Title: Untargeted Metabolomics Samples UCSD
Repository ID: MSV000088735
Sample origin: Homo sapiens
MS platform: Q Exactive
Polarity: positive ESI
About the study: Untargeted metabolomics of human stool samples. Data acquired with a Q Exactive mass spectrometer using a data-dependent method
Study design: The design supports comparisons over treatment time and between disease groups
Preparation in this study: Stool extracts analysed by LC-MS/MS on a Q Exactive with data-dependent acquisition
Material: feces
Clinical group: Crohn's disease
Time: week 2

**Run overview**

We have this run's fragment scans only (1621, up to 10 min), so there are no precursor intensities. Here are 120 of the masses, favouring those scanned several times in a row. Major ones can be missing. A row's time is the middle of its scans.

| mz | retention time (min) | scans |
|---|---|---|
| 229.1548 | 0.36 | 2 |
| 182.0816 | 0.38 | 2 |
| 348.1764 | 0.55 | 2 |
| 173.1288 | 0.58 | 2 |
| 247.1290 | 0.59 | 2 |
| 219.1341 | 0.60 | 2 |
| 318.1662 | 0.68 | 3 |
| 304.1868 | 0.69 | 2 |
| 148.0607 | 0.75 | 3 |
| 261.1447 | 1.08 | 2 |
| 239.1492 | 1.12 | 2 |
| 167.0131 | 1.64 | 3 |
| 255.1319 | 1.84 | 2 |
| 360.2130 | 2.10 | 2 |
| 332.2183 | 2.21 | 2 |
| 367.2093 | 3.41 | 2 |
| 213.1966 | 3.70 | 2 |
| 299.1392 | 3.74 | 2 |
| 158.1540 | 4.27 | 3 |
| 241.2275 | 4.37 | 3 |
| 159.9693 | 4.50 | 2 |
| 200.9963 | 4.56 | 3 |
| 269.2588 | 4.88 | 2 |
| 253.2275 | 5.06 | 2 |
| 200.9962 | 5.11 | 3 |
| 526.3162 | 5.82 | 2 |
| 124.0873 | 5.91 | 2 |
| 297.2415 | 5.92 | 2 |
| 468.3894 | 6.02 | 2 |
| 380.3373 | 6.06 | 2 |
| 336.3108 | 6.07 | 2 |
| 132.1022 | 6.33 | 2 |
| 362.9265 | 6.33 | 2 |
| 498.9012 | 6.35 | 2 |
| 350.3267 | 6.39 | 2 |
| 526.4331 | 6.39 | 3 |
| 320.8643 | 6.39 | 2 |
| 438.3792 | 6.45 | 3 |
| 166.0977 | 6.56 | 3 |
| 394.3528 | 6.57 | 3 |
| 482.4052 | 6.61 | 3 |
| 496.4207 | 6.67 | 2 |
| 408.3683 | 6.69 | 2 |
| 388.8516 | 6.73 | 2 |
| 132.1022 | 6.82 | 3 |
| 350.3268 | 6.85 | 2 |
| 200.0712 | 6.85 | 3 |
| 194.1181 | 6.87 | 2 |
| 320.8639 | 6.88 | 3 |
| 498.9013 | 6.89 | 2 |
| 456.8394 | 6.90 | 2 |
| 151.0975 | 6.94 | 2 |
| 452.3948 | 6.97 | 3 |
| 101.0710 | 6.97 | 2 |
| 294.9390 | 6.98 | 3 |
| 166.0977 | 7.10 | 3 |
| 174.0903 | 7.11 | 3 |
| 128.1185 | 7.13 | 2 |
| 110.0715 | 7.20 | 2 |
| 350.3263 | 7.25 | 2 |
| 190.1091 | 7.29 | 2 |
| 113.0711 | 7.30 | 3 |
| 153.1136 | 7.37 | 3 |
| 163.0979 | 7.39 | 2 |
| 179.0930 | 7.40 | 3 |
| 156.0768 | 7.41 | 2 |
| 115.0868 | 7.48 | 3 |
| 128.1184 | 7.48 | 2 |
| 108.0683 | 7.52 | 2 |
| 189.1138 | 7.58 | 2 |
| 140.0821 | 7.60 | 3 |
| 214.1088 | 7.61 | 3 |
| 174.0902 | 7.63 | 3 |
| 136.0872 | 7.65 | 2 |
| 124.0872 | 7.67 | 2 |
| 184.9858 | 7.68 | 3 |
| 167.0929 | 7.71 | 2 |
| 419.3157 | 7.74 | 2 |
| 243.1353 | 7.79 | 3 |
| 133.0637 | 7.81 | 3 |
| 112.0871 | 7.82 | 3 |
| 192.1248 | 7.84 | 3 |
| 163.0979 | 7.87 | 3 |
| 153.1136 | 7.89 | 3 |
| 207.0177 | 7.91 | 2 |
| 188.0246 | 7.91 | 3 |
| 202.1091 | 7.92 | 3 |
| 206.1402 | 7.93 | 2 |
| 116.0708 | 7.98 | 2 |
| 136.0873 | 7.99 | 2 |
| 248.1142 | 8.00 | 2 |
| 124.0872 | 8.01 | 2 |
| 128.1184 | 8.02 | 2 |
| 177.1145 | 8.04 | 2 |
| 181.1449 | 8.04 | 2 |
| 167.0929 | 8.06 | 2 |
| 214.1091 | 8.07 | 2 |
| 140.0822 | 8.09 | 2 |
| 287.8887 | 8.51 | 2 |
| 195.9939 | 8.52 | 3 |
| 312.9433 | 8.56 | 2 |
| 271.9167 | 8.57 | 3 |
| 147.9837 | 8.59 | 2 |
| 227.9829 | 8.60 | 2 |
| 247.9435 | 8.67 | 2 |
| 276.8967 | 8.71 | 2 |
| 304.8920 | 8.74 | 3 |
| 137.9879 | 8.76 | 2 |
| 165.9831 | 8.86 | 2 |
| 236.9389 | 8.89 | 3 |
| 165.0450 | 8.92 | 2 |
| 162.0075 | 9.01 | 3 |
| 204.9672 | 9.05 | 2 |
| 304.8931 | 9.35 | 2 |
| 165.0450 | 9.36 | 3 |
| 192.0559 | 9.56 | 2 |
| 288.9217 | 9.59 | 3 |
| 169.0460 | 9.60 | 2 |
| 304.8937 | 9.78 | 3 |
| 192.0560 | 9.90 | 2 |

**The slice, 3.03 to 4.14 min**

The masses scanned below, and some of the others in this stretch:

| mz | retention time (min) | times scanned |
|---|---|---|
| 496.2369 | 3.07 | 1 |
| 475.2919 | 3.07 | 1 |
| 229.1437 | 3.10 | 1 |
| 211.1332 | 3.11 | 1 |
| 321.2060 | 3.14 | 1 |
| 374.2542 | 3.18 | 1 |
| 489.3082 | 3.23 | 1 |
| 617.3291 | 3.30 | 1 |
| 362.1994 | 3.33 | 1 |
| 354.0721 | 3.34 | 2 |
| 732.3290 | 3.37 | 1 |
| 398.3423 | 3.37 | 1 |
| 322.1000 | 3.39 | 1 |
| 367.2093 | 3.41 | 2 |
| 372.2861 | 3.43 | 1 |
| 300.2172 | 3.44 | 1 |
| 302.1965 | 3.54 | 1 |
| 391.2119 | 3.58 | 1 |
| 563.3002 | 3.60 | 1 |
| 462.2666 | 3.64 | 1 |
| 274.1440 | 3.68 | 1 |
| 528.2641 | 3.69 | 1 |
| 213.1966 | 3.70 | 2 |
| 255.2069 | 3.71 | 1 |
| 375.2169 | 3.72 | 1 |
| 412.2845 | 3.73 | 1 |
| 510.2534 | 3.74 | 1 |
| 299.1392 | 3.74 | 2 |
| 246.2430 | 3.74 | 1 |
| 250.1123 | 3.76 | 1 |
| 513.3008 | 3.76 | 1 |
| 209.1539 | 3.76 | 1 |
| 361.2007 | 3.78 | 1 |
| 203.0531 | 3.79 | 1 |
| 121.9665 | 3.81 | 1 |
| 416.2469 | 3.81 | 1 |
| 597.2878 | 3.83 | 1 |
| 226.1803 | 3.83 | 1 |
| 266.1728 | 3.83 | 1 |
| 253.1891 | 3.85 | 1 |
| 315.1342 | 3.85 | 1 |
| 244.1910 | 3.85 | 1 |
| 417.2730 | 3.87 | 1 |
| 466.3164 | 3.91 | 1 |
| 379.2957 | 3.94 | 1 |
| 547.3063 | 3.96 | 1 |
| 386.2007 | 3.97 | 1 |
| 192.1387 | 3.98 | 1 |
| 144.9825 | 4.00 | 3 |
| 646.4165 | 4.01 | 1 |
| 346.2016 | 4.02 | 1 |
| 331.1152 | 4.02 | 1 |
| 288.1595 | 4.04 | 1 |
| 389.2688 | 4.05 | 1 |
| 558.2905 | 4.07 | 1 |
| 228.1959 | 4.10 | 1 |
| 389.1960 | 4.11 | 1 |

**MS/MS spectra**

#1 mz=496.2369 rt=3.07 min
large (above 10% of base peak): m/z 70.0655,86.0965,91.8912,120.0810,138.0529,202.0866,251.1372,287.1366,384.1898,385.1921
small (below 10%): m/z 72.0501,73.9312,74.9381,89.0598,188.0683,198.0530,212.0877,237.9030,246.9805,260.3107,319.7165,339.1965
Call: By mass alone: 120.0810 C8H10N+, 89.0598 C4H9O2+, 86.0965 C5H12N+, 70.0655 C4H8N+.

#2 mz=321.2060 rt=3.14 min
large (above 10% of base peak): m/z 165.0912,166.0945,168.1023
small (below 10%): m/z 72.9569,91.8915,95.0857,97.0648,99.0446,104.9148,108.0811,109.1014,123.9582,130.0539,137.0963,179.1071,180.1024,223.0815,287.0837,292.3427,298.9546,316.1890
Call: Ion formula probably C19H29O4+. This spectrum alone may not be enough to confirm it.

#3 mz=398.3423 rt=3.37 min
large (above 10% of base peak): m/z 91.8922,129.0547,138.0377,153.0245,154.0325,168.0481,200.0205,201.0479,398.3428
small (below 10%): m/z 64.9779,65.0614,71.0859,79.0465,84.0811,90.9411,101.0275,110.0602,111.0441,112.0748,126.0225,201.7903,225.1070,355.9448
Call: Ion formula probably C27H44NO+. Another ion of the same compound would help confirm this. Some main peaks are unassigned, so the spectrum may be mixed.

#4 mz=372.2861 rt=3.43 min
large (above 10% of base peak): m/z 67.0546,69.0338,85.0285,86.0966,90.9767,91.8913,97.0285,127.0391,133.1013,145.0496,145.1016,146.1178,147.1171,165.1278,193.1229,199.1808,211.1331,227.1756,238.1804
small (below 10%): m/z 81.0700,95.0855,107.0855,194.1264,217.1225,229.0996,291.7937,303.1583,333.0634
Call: By mass alone: 147.1171 C11H15+, 127.0391 C6H7O3+, 97.0285 C5H5O2+, 86.0966 C5H12N+, 85.0285 C4H5O2+. Candidate ion formulas, none certain: C19H38N3O4+ 0.61. If right, neutral C19H37N3O4, [M+H]+.

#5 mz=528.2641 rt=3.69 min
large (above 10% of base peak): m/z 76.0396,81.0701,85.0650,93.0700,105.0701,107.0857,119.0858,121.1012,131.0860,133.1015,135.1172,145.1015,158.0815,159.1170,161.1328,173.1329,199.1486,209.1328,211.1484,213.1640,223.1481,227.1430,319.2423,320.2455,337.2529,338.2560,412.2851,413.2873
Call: By mass alone: 159.1170 C12H15+, 145.1015 C11H13+, 133.1015 C10H13+, 121.1012 C9H13+, 76.0396 C2H6NO2+.

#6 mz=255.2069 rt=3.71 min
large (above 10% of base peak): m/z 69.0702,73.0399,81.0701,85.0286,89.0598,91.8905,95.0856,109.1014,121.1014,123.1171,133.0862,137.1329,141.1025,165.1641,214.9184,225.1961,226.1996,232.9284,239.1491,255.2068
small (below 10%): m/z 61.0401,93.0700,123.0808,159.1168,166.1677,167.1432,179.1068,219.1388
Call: Mass differences fit CH2O to 225.1961. Ion formula probably C14H27N2O2+.

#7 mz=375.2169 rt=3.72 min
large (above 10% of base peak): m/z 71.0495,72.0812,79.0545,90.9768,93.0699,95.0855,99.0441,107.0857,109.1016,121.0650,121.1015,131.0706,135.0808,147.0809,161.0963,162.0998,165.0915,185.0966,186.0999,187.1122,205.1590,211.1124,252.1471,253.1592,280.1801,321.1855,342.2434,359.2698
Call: Mass differences fit 3 H2O to 321.1855. Composition C22H31O5+; not identified further. Likely class: Steroids and steroid derivatives.

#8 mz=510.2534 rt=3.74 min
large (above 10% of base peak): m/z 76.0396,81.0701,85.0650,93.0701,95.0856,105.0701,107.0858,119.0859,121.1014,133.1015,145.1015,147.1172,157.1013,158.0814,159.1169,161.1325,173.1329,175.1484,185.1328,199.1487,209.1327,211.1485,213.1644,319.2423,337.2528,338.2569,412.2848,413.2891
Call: Ion formula probably C26H40NO7S+. Likely class: Steroids and steroid derivatives.

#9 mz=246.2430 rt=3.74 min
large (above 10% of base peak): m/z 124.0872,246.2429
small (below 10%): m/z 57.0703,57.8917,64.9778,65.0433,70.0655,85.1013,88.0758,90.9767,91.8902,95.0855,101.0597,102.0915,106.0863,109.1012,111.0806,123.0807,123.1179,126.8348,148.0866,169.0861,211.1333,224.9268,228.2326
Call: Mass differences fit H2O to 228.2326. Composition C14H32NO2+; not identified further. Likely class: Fatty Acyls.

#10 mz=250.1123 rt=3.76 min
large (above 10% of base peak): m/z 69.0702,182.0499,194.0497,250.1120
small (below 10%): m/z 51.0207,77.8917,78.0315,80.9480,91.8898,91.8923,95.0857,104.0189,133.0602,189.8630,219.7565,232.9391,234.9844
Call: Mass differences fit C4H8 to 194.0497, C5H8 to 182.0499. C11H16N5S+; most likely C11H15N5S as [M+H]+. No structure assigned. This scan alone may not settle the call.
Possible structures for C11H15N5S [M+H]+ (probability): 30% N-(3-methylbut-2-enyl)-2-methylsulfanyl-7H-purin-6-amine, CSc1nc(NCC=C(C)C)c2[nH]cnc2n1 | 70% other

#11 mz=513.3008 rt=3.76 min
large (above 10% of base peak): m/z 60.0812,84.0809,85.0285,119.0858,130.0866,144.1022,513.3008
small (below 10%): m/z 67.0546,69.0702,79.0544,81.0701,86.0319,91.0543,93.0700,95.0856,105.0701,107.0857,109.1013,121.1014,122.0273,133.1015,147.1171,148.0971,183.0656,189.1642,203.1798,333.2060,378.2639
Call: By mass alone: 144.1022 C7H14NO2+, 130.0866 C6H12NO2+, 119.0858 C9H11+, 85.0285 C4H5O2+, 60.0812 C3H10N+. Candidate ion formulas, none certain: C22H45N2O11+ 0.08.

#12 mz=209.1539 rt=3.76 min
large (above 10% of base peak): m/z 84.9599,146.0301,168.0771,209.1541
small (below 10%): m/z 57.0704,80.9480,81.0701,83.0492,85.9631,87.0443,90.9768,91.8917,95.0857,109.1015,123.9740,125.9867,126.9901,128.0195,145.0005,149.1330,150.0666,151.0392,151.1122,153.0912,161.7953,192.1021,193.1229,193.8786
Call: Mass differences fit C4H8 to 153.0912, C2H4O2 to 149.1330. Ion formula probably C13H21O2+. This scan alone may not settle the call.

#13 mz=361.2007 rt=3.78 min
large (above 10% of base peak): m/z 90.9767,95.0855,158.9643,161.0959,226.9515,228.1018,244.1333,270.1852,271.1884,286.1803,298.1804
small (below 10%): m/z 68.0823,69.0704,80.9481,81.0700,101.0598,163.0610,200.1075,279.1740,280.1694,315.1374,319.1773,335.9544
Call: By mass alone: 161.0959 C11H13O+, 101.0598 C5H9O2+, 95.0855 C7H11+, 81.0700 C6H9+, 69.0704 C5H9+.

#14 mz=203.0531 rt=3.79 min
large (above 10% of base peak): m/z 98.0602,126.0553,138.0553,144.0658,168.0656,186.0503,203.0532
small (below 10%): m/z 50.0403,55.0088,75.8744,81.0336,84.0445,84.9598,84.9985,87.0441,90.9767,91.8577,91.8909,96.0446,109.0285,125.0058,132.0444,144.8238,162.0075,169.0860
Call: Composition C12H11OS+; not identified further. This scan alone may not settle the call. Some main peaks are unassigned, so the spectrum may be mixed.

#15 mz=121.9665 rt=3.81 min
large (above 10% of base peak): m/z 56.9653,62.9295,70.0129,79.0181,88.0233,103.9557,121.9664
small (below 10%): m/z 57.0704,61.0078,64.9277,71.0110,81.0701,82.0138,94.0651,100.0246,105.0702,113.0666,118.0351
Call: Mass differences fit H2O to 103.9557.

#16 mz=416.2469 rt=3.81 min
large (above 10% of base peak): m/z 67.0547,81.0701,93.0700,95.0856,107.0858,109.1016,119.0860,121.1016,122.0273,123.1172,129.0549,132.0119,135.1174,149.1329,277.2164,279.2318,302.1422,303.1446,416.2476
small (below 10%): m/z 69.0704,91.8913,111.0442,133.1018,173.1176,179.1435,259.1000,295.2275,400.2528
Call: Ion formula probably C21H38NO5S+. This scan alone may not settle the call.

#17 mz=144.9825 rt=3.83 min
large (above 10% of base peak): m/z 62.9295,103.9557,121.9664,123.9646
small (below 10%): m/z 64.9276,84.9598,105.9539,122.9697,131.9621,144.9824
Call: Likely inorganic or metal-containing ion.

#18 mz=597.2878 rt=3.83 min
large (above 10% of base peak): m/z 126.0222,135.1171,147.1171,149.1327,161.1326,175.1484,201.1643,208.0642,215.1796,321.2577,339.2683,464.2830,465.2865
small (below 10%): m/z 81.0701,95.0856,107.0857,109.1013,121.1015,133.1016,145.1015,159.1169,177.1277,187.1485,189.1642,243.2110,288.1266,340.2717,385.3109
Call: Composition C26H49N2O9S2+; not identified further.

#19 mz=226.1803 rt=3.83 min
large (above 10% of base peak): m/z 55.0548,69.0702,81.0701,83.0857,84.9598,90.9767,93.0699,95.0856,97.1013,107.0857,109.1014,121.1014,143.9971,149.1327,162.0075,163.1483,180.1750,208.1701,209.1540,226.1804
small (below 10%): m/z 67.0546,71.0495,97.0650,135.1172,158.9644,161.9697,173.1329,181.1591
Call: Mass differences fit NH3 to 209.1540, H2O to 208.1701, CH2O2 to 180.1750. Ion formula probably C13H24NO2+.

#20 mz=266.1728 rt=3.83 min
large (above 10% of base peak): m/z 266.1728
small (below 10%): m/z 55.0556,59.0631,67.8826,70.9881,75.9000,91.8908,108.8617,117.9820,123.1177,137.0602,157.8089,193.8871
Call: Composition C13H25NNaO3+; not identified further. Another ion of the same compound would help confirm this.

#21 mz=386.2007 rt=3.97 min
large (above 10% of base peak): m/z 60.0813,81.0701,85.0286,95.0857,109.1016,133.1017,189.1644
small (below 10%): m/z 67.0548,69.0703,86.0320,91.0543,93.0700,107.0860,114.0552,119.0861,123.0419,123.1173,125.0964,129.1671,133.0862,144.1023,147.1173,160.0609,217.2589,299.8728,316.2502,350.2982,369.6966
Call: Ion formula probably C19H32NO5S+. This scan alone may not settle the call.

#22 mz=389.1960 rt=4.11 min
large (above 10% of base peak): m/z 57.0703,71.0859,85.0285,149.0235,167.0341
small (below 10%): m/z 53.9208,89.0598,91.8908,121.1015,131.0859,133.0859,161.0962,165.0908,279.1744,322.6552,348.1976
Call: Composition C22H29O6+; not identified further. This scan alone may not settle the call.

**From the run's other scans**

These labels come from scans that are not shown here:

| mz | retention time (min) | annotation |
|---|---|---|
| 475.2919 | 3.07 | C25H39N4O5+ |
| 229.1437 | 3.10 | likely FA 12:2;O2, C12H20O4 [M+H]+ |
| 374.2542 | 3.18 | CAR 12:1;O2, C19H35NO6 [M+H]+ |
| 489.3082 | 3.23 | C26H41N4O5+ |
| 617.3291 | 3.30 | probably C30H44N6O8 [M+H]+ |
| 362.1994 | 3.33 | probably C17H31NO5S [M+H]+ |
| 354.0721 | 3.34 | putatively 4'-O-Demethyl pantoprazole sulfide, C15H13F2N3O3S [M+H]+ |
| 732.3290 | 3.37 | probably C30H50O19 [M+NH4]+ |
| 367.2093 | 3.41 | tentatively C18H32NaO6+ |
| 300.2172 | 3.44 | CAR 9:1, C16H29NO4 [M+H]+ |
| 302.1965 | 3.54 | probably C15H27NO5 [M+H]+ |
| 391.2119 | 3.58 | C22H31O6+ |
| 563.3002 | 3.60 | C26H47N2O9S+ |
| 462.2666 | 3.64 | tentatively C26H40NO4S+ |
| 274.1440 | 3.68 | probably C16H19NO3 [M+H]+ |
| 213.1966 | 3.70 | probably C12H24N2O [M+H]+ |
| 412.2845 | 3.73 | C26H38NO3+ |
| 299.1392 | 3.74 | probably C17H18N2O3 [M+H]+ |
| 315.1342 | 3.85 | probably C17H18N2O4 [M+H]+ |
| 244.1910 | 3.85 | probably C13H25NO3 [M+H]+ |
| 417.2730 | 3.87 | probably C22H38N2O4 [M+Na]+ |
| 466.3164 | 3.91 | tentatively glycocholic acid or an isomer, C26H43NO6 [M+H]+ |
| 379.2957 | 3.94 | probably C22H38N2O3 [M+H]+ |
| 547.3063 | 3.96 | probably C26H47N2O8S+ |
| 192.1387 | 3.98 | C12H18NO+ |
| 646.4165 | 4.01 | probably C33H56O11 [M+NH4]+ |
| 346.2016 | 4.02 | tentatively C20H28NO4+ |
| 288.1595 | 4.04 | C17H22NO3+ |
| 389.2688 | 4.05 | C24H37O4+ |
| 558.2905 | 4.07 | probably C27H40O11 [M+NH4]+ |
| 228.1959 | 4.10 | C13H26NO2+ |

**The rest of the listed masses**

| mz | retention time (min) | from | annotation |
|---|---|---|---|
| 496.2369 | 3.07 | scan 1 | unknown |
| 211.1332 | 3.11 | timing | probably [M+H-H2O]+ of the molecule that gives 229.1437 (likely FA 12:2;O2) |
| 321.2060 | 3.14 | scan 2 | tentatively C19H29O4+ |
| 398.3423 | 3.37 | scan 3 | tentatively C27H44NO+ (the spectrum may be mixed) |
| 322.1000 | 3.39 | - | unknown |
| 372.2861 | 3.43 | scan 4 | unknown |
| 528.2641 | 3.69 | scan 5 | unknown |
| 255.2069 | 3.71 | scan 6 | tentatively C14H27N2O2+ |
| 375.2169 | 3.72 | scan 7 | C22H31O5+ |
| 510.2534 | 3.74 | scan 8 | tentatively C26H40NO7S+ |
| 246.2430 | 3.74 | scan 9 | C14H32NO2+ |
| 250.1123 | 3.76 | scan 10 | probably C11H15N5S [M+H]+ |
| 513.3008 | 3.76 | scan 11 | unknown |
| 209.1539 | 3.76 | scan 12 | tentatively C13H21O2+ |
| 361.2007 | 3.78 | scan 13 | unknown |
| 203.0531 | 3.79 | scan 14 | probably C12H11OS+ (the spectrum may be mixed) |
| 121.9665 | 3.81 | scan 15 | unknown |
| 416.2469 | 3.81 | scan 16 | tentatively C21H38NO5S+ |
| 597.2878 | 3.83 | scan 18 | C26H49N2O9S2+ |
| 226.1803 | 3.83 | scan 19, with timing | probably [M+H-H2O]+ of the molecule that gives 244.1910 (C13H25NO3) |
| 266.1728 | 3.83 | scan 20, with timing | probably [M+Na]+ of the molecule that gives 244.1910 (C13H25NO3) |
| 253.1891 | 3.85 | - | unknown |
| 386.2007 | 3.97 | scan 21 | tentatively C19H32NO5S+ |
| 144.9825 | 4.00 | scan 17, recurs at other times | probably an inorganic or metal-containing ion (perhaps background, or a peak's tail) |
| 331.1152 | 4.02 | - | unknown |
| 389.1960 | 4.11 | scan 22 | probably C22H29O6+ |

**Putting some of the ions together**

- At 3.10 min, 2 masses probably come from one molecule, likely FA 12:2;O2 (C12H20O4): 229.1437 [M+H]+ and 211.1332 [M+H-H2O]+.
- At 3.85 min, 3 masses probably come from one molecule, C13H25NO3: 244.1910 [M+H]+, 266.1728 [M+Na]+ and 226.1803 [M+H-H2O]+.